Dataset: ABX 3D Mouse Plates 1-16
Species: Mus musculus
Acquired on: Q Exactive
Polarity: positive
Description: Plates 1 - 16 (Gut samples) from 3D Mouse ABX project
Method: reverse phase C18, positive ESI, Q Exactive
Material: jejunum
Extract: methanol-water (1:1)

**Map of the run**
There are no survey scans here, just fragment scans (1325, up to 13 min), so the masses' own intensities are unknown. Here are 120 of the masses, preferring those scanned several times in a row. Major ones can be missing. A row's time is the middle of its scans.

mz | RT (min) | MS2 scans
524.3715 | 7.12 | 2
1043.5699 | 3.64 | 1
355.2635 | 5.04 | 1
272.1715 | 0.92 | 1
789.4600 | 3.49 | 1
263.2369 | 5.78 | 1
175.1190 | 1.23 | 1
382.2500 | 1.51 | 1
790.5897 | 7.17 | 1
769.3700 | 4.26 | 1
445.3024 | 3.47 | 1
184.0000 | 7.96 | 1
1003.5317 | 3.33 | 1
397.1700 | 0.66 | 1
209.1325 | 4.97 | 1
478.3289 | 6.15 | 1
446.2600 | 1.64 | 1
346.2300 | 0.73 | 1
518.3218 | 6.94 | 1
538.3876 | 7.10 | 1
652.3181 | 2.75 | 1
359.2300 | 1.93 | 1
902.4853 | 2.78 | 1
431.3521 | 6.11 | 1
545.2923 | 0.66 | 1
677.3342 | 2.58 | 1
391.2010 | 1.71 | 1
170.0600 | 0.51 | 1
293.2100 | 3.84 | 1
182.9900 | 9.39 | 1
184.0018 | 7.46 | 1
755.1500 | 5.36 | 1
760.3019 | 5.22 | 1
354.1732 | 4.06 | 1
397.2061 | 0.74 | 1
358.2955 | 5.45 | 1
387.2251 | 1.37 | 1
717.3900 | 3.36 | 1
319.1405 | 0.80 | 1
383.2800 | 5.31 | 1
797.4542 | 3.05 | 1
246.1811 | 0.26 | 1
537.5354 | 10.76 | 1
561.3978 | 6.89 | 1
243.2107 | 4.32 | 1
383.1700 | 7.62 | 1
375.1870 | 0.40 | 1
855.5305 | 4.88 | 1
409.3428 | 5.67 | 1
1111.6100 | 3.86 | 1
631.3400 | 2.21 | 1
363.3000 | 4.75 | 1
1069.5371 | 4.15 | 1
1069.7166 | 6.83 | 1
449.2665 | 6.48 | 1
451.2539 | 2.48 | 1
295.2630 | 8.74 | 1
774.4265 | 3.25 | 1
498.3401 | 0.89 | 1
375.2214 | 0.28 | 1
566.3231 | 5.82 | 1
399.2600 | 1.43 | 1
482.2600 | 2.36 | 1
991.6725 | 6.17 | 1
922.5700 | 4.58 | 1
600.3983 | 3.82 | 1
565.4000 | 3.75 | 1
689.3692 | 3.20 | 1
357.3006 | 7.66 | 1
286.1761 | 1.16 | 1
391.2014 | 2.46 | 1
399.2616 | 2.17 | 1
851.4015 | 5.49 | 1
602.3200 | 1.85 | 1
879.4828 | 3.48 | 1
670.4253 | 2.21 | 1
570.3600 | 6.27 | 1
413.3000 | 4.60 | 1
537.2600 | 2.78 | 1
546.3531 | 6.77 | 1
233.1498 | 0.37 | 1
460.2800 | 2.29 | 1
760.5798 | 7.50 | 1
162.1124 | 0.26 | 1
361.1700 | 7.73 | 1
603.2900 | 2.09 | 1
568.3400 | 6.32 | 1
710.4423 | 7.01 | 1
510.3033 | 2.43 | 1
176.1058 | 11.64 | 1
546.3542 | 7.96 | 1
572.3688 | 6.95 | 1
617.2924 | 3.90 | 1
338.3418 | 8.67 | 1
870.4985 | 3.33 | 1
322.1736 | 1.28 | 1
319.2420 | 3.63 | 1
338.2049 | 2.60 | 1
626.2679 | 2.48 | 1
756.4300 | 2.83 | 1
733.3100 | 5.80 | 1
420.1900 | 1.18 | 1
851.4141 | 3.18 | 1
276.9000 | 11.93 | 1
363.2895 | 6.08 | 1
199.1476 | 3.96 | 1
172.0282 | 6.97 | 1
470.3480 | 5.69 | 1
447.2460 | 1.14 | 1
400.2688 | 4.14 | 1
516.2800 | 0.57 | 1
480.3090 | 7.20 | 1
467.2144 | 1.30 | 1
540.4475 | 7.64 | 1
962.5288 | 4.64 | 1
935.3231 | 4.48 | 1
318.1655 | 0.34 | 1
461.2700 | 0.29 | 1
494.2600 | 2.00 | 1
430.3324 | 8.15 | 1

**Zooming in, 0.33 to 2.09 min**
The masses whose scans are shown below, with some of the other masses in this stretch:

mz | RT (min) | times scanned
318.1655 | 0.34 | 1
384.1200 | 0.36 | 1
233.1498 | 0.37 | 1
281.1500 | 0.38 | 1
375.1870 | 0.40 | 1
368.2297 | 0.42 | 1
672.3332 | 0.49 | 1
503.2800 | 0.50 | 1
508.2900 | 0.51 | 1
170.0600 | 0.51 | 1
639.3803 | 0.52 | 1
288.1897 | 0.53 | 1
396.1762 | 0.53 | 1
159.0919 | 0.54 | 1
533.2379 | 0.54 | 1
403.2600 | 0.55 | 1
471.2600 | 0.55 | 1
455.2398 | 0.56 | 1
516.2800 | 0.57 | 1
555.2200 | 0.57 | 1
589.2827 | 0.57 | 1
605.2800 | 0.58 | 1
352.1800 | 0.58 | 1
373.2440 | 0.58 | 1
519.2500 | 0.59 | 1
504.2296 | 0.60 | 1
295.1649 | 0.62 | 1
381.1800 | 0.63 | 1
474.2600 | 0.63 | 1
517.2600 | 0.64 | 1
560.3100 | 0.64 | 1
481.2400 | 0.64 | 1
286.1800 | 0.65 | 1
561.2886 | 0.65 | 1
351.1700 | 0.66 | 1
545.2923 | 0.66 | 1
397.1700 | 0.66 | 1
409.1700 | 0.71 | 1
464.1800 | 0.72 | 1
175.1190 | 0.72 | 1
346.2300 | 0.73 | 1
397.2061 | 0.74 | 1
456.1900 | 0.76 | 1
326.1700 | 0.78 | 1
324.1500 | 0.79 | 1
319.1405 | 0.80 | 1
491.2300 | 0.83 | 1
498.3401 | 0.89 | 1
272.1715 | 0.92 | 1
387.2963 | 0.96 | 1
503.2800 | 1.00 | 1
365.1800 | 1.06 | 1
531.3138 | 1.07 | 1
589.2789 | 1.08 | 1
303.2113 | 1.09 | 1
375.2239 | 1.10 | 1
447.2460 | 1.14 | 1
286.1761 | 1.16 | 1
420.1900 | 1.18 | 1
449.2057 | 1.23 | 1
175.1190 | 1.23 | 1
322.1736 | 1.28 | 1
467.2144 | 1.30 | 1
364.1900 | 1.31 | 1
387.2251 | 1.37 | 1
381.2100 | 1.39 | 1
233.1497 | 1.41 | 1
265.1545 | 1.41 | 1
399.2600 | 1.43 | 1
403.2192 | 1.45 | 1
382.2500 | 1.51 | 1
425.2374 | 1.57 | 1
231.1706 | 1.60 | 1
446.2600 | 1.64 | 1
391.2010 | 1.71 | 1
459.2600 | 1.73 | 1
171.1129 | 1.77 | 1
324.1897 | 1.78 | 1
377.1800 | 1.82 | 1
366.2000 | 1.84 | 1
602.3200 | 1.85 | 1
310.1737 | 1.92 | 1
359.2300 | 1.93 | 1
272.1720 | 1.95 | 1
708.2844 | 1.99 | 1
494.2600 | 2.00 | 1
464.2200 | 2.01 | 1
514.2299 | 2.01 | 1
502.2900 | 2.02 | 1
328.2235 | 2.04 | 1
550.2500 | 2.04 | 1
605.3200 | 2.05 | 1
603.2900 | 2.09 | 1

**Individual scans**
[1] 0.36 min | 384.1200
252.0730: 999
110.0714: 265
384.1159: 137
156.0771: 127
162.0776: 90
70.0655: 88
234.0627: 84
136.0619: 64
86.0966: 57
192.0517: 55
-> Low-mass fragments fit 162.0776 C7H8N5+, 156.0771 C6H10N3O2+, 136.0619 C5H6N5+, 110.0714 C5H8N3+, 86.0966 C5H12N+, 70.0655 C4H8N+. Possible markers: 110.0714 (histidine immonium).

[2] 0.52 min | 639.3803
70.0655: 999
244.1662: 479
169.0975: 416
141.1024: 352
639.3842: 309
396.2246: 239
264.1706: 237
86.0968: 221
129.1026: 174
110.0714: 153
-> [M+H]+ of C29H50N8O8; a weak lead is CC(C)CC(NC(=O)C1CCCN1C(=O)C(C)N)C(=O)NC(CC(N)=O)C(=O)N1CCCC1C(=O)NC(CCCCN)C(=O)O or something close to it. Class: Peptidomimetics.
Possible structures for C29H50N8O8 [M+H]+ (probability):
  CC(C)CC(NC(=O)C1CCCN1C(=O)C(C)N)C(=O)NC(CC(N)=O)C(=O)N1CCCC1C(=O)NC(CCCCN)C(=O)O: 19%
  not listed: 81%
Annotated peaks:
  70.0655: C4H8N+
  86.0968: C5H12N+
  110.0714: C5H8N3+
  141.1024: C7H13N2O+
  169.0975: C8H13N2O2+
  244.1662: C11H22N3O3+
  264.1706: C14H22N3O2+
  396.2246: C18H30N5O5+
  639.3842: precursor

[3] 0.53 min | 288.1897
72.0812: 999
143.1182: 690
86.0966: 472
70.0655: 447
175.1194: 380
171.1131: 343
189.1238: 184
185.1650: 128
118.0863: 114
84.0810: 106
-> Low-mass fragments fit 118.0863 C5H12NO2+, 86.0966 C5H12N+, 84.0810 C5H10N+, 72.0812 C4H10N+, 70.0655 C4H8N+. Possible markers: 86.0966 (leucine or isoleucine immonium), 70.0655 (proline immonium).

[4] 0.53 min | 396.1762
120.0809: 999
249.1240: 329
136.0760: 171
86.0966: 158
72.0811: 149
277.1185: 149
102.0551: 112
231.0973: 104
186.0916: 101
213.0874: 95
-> [M+H]+ of C18H25N3O7; a weak lead is Phe-Glu-Thr, CC(O)C(NC(=O)C(CCC(=O)O)NC(=O)C(N)Cc1ccccc1)C(=O)O or something close to it.
Possible structures for C18H25N3O7 [M+H]+ (probability):
  Phe-Glu-Thr, CC(O)C(NC(=O)C(CCC(=O)O)NC(=O)C(N)Cc1ccccc1)C(=O)O: 40%
  Glu-Phe-Thr, CC(O)C(NC(=O)C(Cc1ccccc1)NC(=O)C(N)CCC(=O)O)C(=O)O: 20%
  not listed: 40%
Annotated peaks:
  72.0811: C4H10N+
  86.0966: C5H12N+
  102.0551: C4H8NO2+
  120.0809: C8H10N+
  136.0760: C8H10NO+
  186.0916: C12H12NO+
  213.0874: C9H13N2O4+
  231.0973: C9H15N2O5+
  249.1240: C13H17N2O3+
  277.1185: C14H17N2O4+

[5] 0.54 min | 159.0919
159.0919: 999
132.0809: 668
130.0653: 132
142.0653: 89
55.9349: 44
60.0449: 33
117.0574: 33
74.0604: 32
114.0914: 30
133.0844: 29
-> Likely formula C10H10N2 ([M+H]+, ion C10H11N2+).
Possible structures for C10H10N2 [M+H]+ (probability):
  1,2,3,4-tetrahydropyrrolo[2,3-b]indole, c1ccc2c3c([nH]c2c1)NCC3: 15%
  not listed: 85%
Annotated peaks:
  130.0653: C9H8N+
  132.0809: C9H10N+
  142.0653: C10H8N+
  159.0919: precursor

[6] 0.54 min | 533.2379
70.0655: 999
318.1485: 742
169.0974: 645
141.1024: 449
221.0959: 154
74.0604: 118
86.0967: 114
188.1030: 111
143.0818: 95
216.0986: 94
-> Likely formula C21H36N6O8S ([M+H]+, ion C21H37N6O8S+).
Possible structures for C21H36N6O8S [M+H]+ (probability):
  CSCCC(NC(=O)C(C)NC(=O)C1CCCN1C(=O)C(NC(=O)C(N)CC(N)=O)C(C)O)C(=O)O (in silico): 11%
  not listed: 89%
Annotated peaks:
  70.0655: C4H8N+
  74.0604: C3H8NO+
  86.0967: C5H12N+
  141.1024: C7H13N2O+
  143.0818: C6H11N2O2+
  169.0974: C8H13N2O2+
  188.1030: C7H14N3O3+
  216.0986: C8H14N3O4+
  318.1485: C13H24N3O4S+

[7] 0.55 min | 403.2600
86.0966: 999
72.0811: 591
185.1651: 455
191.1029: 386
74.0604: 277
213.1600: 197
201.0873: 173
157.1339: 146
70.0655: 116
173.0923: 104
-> Tentative formulas, best first: C23H35N2O4+, score 0.76. Top candidate: [M+H]+ of C23H34N2O4. If C23H35N2O4+: fragments: 213.1600 C11H21N2O2+, 201.0873 C8H13N2O4+, 191.1029 C7H15N2O4+, 185.1651 C10H21N2O+, 173.0923 C7H13N2O3+, 157.1339 C8H17N2O+, 86.0966 C5H12N+, 74.0604 C3H8NO+, 72.0811 C4H10N+, 70.0655 C4H8N+.

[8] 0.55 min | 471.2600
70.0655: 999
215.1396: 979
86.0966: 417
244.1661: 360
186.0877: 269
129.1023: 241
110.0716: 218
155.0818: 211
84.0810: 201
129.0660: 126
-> Tentative formulas, best first: C25H35N4O5+, score 0.22. Low-mass fragments fit 155.0818 C7H11N2O2+, 129.0660 C5H9N2O2+, 110.0716 C5H8N3+, 86.0966 C5H12N+, 84.0810 C5H10N+, 70.0655 C4H8N+. Possible markers: 110.0716 (histidine immonium), 86.0966 (leucine or isoleucine immonium), 84.0810 (lysine or pipecolate immonium).

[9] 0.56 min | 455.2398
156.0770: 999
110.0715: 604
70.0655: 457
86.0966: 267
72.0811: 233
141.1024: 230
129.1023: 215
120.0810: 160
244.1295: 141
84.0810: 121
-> Likely formula C23H30N6O4 ([M+H]+, ion C23H31N6O4+).
Possible structures for C23H30N6O4 [M+H]+ (probability):
  CCC(C)C(N)C(=O)NC(Cc1c[nH]c2ccccc12)C(=O)NC(Cc1cnc[nH]1)C(=O)O: 21%
  CC(C)CC(N)C(=O)NC(Cc1c[nH]c2ccccc12)C(=O)NC(Cc1cnc[nH]1)C(=O)O: 9%
  CCC(C)C(NC(=O)C(N)Cc1c[nH]c2ccccc12)C(=O)NC(Cc1cnc[nH]1)C(=O)O: 4%
  not listed: 66%
Annotated peaks:
  70.0655: C4H8N+
  72.0811: C4H10N+
  84.0810: C5H10N+
  86.0966: C5H12N+
  110.0715: C5H8N3+
  120.0810: C8H10N+
  141.1024: C7H13N2O+
  156.0770: C6H10N3O2+
  244.1295: C10H18N3O4+

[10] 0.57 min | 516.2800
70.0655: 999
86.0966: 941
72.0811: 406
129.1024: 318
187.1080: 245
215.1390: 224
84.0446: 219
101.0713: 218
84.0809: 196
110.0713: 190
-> Tentative composition C21H38N7O8+. This scan alone may not settle the call.
Annotated peaks:
  70.0655: C4H8N+
  72.0811: C4H10N+
  84.0446: C4H6NO+
  84.0809: C5H10N+
  86.0966: C5H12N+
  101.0713: C4H9N2O+
  110.0713: C5H8N3+
  187.1080: C8H15N2O3+
  215.1390: C10H19N2O3+

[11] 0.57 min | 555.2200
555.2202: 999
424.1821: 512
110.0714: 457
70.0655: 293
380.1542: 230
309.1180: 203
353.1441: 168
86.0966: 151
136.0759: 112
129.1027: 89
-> Comes out with scan 6, and the two masses fit one molecule, C21H36N6O8S, as [M+H]+ there and [M+Na]+ here. The ion is then C21H36N6NaO8S+.
Possible structures for C21H36N6O8S [M+Na]+ (probability):
  CSCCC(NC(=O)C(C)NC(=O)C1CCCN1C(=O)C(NC(=O)C(N)CC(N)=O)C(C)O)C(=O)O (in silico): 12%
  not listed: 88%
Annotated peaks:
  70.0655: C4H8N+
  86.0966: C5H12N+
  110.0714: C5H8N3+
  136.0759: C8H10NO+
  309.1180: C11H18N4NaO5+
  555.2202: precursor

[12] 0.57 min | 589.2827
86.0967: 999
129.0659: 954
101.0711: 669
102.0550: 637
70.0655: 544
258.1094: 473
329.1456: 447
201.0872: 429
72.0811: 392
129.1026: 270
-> Likely formula C24H40N6O11 ([M+H]+, ion C24H41N6O11+). Class: Carboxylic acids and derivatives.
Annotated peaks:
  70.0655: C4H8N+
  72.0811: C4H10N+
  86.0967: C5H12N+
  101.0711: C4H9N2O+
  102.0550: C4H8NO2+
  129.0659: C5H9N2O2+
  201.0872: C8H13N2O4+
  258.1094: C10H16N3O5+

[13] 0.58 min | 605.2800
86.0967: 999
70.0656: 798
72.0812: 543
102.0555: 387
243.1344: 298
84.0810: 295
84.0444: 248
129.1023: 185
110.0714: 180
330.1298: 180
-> Low-mass fragments fit 110.0714 C5H8N3+, 102.0555 C4H8NO2+, 86.0967 C5H12N+, 84.0810 C5H10N+, 84.0444 C4H6NO+, 72.0812 C4H10N+, 70.0656 C4H8N+. Possible markers: 110.0714 (histidine immonium), 86.0967 (leucine or isoleucine immonium), 84.0810 (lysine or pipecolate immonium).

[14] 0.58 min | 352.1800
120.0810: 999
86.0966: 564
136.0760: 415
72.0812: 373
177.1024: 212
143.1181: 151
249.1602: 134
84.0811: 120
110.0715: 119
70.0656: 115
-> Tentative formulas, best first: C16H26N5O2S+, score 0.09. Low-mass fragments fit 143.1181 C7H15N2O+, 136.0760 C8H10NO+, 120.0810 C8H10N+, 110.0715 C5H8N3+, 86.0966 C5H12N+, 84.0811 C5H10N+, 72.0812 C4H10N+, 70.0656 C4H8N+. Possible markers: 136.0760 (tyrosine immonium), 120.0810 (phenylalanine immonium), 86.0966 (leucine or isoleucine immonium).

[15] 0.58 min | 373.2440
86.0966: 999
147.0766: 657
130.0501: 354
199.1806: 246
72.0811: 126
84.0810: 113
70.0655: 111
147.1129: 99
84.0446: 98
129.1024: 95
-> [M+H]+ of C17H32N4O5; a weak lead is Ile-Ile-Gln, CCC(C)C(N)C(=O)NC(C(=O)NC(CCC(N)=O)C(=O)O)C(C)CC or something close to it.
Possible structures for C17H32N4O5 [M+H]+ (probability):
  Ile-Ile-Gln, CCC(C)C(N)C(=O)NC(C(=O)NC(CCC(N)=O)C(=O)O)C(C)CC: 12%
  Ile-Leu-Gln, CCC(C)C(N)C(=O)NC(CC(C)C)C(=O)NC(CCC(N)=O)C(=O)O: 4%
  Leu-Leu-Gln, CC(C)CC(N)C(=O)NC(CC(C)C)C(=O)NC(CCC(N)=O)C(=O)O: 3%
  not listed: 81%
Annotated peaks:
  70.0655: C4H8N+
  72.0811: C4H10N+
  84.0446: C4H6NO+
  84.0810: C5H10N+
  86.0966: C5H12N+
  130.0501: C5H8NO3+
  147.0766: C5H11N2O3+
  147.1129: C6H15N2O2+
  199.1806: C11H23N2O+

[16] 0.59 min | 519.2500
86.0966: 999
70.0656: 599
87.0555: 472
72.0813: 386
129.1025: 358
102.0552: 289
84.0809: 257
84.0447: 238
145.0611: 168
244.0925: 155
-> Tentative formulas, best first: C18H39N4O13+, score 0.11. Low-mass fragments fit 145.0611 C5H9N2O3+, 102.0552 C4H8NO2+, 87.0555 C3H7N2O+, 86.0966 C5H12N+, 84.0809 C5H10N+, 84.0447 C4H6NO+, 72.0813 C4H10N+, 70.0656 C4H8N+. Possible markers: 86.0966 (leucine or isoleucine immonium), 84.0809 (lysine or pipecolate immonium), 84.0447 (glutamate or glutamine fragment).

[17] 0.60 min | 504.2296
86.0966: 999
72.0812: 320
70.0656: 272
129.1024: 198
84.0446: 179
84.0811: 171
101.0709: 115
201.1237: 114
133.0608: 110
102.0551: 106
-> Tentative composition C20H34N5O10+.
Annotated peaks:
  70.0656: C4H8N+
  72.0812: C4H10N+
  84.0446: C4H6NO+
  84.0811: C5H10N+
  86.0966: C5H12N+
  101.0709: C4H9N2O+
  102.0551: C4H8NO2+
  133.0608: C4H9N2O3+
  201.1237: C9H17N2O3+

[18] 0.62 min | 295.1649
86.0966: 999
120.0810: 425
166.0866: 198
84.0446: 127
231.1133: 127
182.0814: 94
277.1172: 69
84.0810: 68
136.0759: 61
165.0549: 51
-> [M+H]+ of C15H22N2O4; a weak lead is H-Leu-Tyr-OH, CC(C)CC(N)C(=O)NC(Cc1ccc(O)cc1)C(=O)O or something close to it. Class: Carboxylic acids and derivatives.
Annotated peaks:
  84.0446: C4H6NO+
  84.0810: C5H10N+
  86.0966: C5H12N+
  120.0810: C8H10N+
  136.0759: C8H10NO+
  165.0549: C9H9O3+
  166.0866: C9H12NO2+
  182.0814: C9H12NO3+
  231.1133: C13H15N2O2+

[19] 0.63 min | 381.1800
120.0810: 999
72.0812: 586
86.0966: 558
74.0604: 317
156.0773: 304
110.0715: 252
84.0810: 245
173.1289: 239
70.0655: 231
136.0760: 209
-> Tentative composition C14H29N4O6S+. Another ion of the same compound would help confirm this.
Annotated peaks:
  70.0655: C4H8N+
  72.0812: C4H10N+
  74.0604: C3H8NO+
  84.0810: C5H10N+
  86.0966: C5H12N+
  110.0715: C5H8N3+
  120.0810: C8H10N+
  136.0760: C8H10NO+
  156.0773: C6H10N3O2+
  173.1289: C8H17N2O2+

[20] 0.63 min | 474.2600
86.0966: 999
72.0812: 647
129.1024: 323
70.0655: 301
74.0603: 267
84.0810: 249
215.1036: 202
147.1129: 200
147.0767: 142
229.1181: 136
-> Tentative formulas, best first: C25H36N3O6+, score 0.47. Low-mass fragments fit 147.1129 C6H15N2O2+, 147.0767 C5H11N2O3+, 86.0966 C5H12N+, 84.0810 C5H10N+, 74.0603 C3H8NO+, 72.0812 C4H10N+, 70.0655 C4H8N+. Possible markers: 86.0966 (leucine or isoleucine immonium), 84.0810 (lysine or pipecolate immonium), 70.0655 (proline immonium).

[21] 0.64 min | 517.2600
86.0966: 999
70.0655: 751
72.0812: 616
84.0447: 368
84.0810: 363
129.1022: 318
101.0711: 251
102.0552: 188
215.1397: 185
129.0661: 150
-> Likely formula C21H36N6O9 ([M+H]+, ion C21H37N6O9+). This scan alone may not settle the call.
Possible structures for C21H36N6O9 [M+H]+ (probability):
  CC(C)C(NC(=O)C(N)CO)C(=O)NC(CC(N)=O)C(=O)N1CCCC1C(=O)NC(C(=O)O)C(C)O (in silico): 11%
  not listed: 89%
Annotated peaks:
  70.0655: C4H8N+
  72.0812: C4H10N+
  84.0447: C4H6NO+
  84.0810: C5H10N+
  86.0966: C5H12N+
  101.0711: C4H9N2O+
  102.0552: C4H8NO2+
  129.0661: C5H9N2O2+
  215.1397: C10H19N2O3+

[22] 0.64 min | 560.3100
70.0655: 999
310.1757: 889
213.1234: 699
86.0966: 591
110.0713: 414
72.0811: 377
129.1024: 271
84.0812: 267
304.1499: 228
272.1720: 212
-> Low-mass fragments fit 110.0713 C5H8N3+, 86.0966 C5H12N+, 84.0812 C5H10N+, 72.0811 C4H10N+, 70.0655 C4H8N+. Possible markers: 110.0713 (histidine immonium), 86.0966 (leucine or isoleucine immonium), 84.0812 (lysine or pipecolate immonium).

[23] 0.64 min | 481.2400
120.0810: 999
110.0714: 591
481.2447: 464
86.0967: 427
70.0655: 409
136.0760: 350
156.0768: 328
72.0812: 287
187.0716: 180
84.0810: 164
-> Tentative formulas, best first: C21H33N6O7+, score 0.10. Low-mass fragments fit 156.0768 C6H10N3O2+, 136.0760 C8H10NO+, 120.0810 C8H10N+, 110.0714 C5H8N3+, 86.0967 C5H12N+, 84.0810 C5H10N+, 72.0812 C4H10N+, 70.0655 C4H8N+. Possible markers: 136.0760 (tyrosine immonium), 120.0810 (phenylalanine immonium), 110.0714 (histidine immonium).

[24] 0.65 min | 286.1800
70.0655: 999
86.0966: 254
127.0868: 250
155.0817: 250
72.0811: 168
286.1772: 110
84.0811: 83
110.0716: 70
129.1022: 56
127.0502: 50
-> Tentative formulas, best first: C18H24NO2+, score 0.43. Low-mass fragments fit 110.0716 C5H8N3+, 86.0966 C5H12N+, 84.0811 C5H10N+, 72.0811 C4H10N+, 70.0655 C4H8N+. Possible markers: 86.0966 (leucine or isoleucine immonium), 70.0655 (proline immonium).

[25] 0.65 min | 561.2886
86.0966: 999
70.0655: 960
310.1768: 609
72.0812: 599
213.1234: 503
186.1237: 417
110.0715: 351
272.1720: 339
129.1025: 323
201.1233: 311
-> Likely formula C23H40N6O10 ([M+H]+, ion C23H41N6O10+). This scan alone may not settle the call.
Annotated peaks:
  70.0655: C4H8N+
  72.0812: C4H10N+
  86.0966: C5H12N+
  110.0715: C5H8N3+
  186.1237: C8H16N3O2+
  201.1233: C9H17N2O3+
  213.1234: C10H17N2O3+
  272.1720: C11H22N5O3+
  310.1768: C15H24N3O4+

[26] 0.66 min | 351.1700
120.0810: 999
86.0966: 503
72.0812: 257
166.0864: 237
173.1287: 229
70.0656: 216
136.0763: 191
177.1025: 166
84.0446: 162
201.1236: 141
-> Tentative formulas, best first: C21H23N2O3+, score 0.68. Top candidate: [M+H]+ of C21H22N2O3. If C21H23N2O3+: fragments: 201.1236 C9H17N2O3+, 177.1025 C10H13N2O+, 166.0864 C9H12NO2+, 136.0763 C8H10NO+, 120.0810 C8H10N+, 86.0966 C5H12N+, 84.0446 C4H6NO+, 72.0812 C4H10N+, 70.0656 C4H8N+.

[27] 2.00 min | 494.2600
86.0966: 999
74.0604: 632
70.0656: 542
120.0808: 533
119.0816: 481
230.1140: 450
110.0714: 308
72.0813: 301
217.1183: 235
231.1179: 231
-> Low-mass fragments fit 120.0808 C8H10N+, 119.0816 C4H11N2O2+, 110.0714 C5H8N3+, 86.0966 C5H12N+, 74.0604 C3H8NO+, 72.0813 C4H10N+, 70.0656 C4H8N+. Possible markers: 120.0808 (phenylalanine immonium), 110.0714 (histidine immonium), 86.0966 (leucine or isoleucine immonium).

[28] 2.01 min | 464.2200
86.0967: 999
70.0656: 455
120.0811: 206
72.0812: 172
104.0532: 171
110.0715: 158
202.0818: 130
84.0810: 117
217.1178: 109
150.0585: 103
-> Likely formula C18H33N5O7S ([M+H]+, ion C18H34N5O7S+).
Possible structures for C18H33N5O7S [M+H]+ (probability):
  CCC(C)C(NC(=O)C(CO)NC(=O)C(N)CC(N)=O)C(=O)NC(CCSC)C(=O)O (in silico): 10%
  CSCCC(NC(=O)C(CC(C)C)NC(=O)C(CO)NC(=O)C(N)CC(N)=O)C(=O)O (in silico): 6%
  not listed: 84%
Annotated peaks:
  70.0656: C4H8N+
  72.0812: C4H10N+
  84.0810: C5H10N+
  86.0967: C5H12N+
  104.0532: C4H10NS+
  110.0715: C5H8N3+
  120.0811: C8H10N+
  150.0585: C5H12NO2S+
  202.0818: C7H12N3O4+
  217.1178: C9H17N2O4+

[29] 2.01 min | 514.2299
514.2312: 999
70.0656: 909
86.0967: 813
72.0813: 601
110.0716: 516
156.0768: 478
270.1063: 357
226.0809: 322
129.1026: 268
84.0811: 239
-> Low-mass fragments fit 156.0768 C6H10N3O2+, 110.0716 C5H8N3+, 86.0967 C5H12N+, 84.0811 C5H10N+, 72.0813 C4H10N+, 70.0656 C4H8N+. Possible markers: 110.0716 (histidine immonium), 86.0967 (leucine or isoleucine immonium), 84.0811 (lysine or pipecolate immonium).

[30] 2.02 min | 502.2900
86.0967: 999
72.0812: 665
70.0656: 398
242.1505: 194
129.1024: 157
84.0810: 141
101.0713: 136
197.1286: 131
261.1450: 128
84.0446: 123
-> Tentative composition C22H40N5O8+.
Annotated peaks:
  70.0656: C4H8N+
  72.0812: C4H10N+
  84.0446: C4H6NO+
  84.0810: C5H10N+
  86.0967: C5H12N+
  101.0713: C4H9N2O+
  197.1286: C10H17N2O2+
  242.1505: C11H20N3O3+
  261.1450: C11H21N2O5+

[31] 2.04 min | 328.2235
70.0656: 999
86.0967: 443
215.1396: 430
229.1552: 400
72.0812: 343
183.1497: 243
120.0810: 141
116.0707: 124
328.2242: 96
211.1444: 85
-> Likely formula C16H29N3O4 ([M+H]+, ion C16H30N3O4+).
Possible structures for C16H29N3O4 [M+H]+ (probability):
  Ile-Pro-Val, CCC(C)C(N)C(=O)N1CCCC1C(=O)NC(C(=O)O)C(C)C: 28%
  Leu-Pro-Val, CC(C)CC(N)C(=O)N1CCCC1C(=O)NC(C(=O)O)C(C)C: 10%
  CCC(C)C(NC(=O)C1CCCN1C(=O)C(N)C(C)C)C(=O)O: 3%
  not listed: 59%
Annotated peaks:
  70.0656: C4H8N+
  72.0812: C4H10N+
  86.0967: C5H12N+
  116.0707: C5H10NO2+
  120.0810: C8H10N+
  183.1497: C10H19N2O+
  211.1444: C11H19N2O2+
  215.1396: C10H19N2O3+
  229.1552: C11H21N2O3+
  328.2242: precursor

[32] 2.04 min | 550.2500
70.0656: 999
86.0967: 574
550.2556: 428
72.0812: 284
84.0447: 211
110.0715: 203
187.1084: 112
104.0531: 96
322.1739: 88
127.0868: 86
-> Tentative composition C25H36N5O9+. Another ion of the same compound would help confirm this.
Annotated peaks:
  70.0656: C4H8N+
  72.0812: C4H10N+
  84.0447: C4H6NO+
  86.0967: C5H12N+
  110.0715: C5H8N3+
  127.0868: C6H11N2O+
  187.1084: C8H15N2O3+
  550.2556: precursor

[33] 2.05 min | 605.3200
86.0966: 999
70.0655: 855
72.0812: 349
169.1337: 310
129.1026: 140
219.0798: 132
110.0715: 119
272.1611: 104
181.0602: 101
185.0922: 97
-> Low-mass fragments fit 169.1337 C9H17N2O+, 110.0715 C5H8N3+, 86.0966 C5H12N+, 72.0812 C4H10N+, 70.0655 C4H8N+. Possible markers: 86.0966 (leucine or isoleucine immonium), 70.0655 (proline immonium).

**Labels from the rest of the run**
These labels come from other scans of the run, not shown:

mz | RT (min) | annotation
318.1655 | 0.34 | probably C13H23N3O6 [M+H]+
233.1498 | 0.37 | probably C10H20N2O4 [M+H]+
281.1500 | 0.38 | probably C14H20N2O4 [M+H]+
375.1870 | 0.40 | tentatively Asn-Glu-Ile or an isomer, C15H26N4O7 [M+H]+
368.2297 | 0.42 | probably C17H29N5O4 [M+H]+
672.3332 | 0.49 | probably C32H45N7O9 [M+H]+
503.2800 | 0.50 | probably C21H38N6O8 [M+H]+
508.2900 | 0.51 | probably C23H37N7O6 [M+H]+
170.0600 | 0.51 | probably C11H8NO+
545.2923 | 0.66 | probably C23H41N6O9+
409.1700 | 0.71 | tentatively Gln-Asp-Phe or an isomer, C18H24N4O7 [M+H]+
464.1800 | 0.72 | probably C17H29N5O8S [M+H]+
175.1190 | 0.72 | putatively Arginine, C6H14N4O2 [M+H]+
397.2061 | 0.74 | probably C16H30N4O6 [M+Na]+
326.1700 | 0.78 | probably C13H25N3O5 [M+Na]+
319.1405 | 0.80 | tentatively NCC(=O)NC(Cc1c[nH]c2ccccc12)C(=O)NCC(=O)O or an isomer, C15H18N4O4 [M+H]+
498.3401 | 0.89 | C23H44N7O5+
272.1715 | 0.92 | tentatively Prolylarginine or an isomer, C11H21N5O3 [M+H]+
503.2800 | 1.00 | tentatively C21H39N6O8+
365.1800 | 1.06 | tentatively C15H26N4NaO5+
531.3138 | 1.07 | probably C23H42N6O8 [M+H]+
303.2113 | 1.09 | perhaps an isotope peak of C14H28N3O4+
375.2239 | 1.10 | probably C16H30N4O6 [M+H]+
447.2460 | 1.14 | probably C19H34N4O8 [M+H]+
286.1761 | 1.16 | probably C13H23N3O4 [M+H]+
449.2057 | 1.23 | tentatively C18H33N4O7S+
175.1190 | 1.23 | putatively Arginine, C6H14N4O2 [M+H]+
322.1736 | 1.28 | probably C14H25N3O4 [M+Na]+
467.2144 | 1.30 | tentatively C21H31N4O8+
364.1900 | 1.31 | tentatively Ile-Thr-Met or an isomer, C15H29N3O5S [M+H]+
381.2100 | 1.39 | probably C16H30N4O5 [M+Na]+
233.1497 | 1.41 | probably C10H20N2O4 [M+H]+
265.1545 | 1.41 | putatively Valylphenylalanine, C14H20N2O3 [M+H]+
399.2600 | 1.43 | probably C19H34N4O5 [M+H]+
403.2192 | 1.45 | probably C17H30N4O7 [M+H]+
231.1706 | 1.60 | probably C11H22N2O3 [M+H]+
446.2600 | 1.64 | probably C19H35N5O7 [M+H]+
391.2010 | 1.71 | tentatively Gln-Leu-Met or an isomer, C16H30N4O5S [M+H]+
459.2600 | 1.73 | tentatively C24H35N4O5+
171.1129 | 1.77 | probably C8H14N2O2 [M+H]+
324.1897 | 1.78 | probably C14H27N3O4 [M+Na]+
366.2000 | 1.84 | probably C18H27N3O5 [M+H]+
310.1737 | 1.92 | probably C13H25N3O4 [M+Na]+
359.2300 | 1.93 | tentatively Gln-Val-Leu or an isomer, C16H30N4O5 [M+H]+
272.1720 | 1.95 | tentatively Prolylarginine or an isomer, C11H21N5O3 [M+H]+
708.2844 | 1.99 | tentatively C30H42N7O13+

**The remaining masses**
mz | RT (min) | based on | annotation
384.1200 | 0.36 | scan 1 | unknown
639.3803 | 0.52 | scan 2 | tentatively CC(C)CC(NC(=O)C1CCCN1C(=O)C(C)N)C(=O)NC(CC(N)=O)C(=O)N1CCCC1C(=O)NC(CCCCN)C(=O)O or an isomer, C29H50N8O8 [M+H]+
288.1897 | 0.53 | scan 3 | unknown
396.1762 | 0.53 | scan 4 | tentatively Phe-Glu-Thr or an isomer, C18H25N3O7 [M+H]+
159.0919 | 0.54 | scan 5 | probably C10H10N2 [M+H]+
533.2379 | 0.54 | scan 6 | probably C21H36N6O8S [M+H]+
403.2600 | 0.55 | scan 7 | unknown
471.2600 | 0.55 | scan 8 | unknown
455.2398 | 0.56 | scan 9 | probably C23H30N6O4 [M+H]+
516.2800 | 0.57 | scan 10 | tentatively C21H38N7O8+
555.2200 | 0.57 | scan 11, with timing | probably [M+Na]+ of the molecule that gives 533.2379 (C21H36N6O8S)
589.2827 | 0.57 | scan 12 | probably C24H40N6O11 [M+H]+
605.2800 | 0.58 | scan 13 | unknown
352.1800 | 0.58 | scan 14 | unknown
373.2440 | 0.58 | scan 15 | tentatively Ile-Ile-Gln or an isomer, C17H32N4O5 [M+H]+
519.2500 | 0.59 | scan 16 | unknown
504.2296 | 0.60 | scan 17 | tentatively C20H34N5O10+
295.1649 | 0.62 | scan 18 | tentatively H-Leu-Tyr-OH or an isomer, C15H22N2O4 [M+H]+
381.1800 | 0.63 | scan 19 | tentatively C14H29N4O6S+
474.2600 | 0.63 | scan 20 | unknown
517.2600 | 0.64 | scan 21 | probably C21H36N6O9 [M+H]+
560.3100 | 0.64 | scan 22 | unknown
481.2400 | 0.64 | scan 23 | unknown
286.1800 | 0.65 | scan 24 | unknown
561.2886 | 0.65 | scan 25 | probably C23H40N6O10 [M+H]+
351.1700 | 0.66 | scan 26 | unknown
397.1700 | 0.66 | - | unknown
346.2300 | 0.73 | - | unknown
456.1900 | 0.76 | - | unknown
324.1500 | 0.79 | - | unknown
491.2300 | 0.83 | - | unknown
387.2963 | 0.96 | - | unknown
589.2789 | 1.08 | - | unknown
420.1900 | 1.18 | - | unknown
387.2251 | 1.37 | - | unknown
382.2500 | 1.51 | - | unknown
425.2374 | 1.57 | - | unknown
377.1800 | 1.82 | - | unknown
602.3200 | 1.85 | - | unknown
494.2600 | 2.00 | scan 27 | unknown
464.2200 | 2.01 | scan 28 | probably C18H33N5O7S [M+H]+
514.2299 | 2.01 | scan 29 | unknown
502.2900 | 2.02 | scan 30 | tentatively C22H40N5O8+
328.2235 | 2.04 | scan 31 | probably C16H29N3O4 [M+H]+
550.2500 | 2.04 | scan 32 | tentatively C25H36N5O9+
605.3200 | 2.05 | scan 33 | unknown
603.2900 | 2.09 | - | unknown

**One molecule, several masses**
- At 0.54 min, 2 masses probably come from one molecule, C21H36N6O8S: 533.2379 [M+H]+ and 555.2200 [M+Na]+.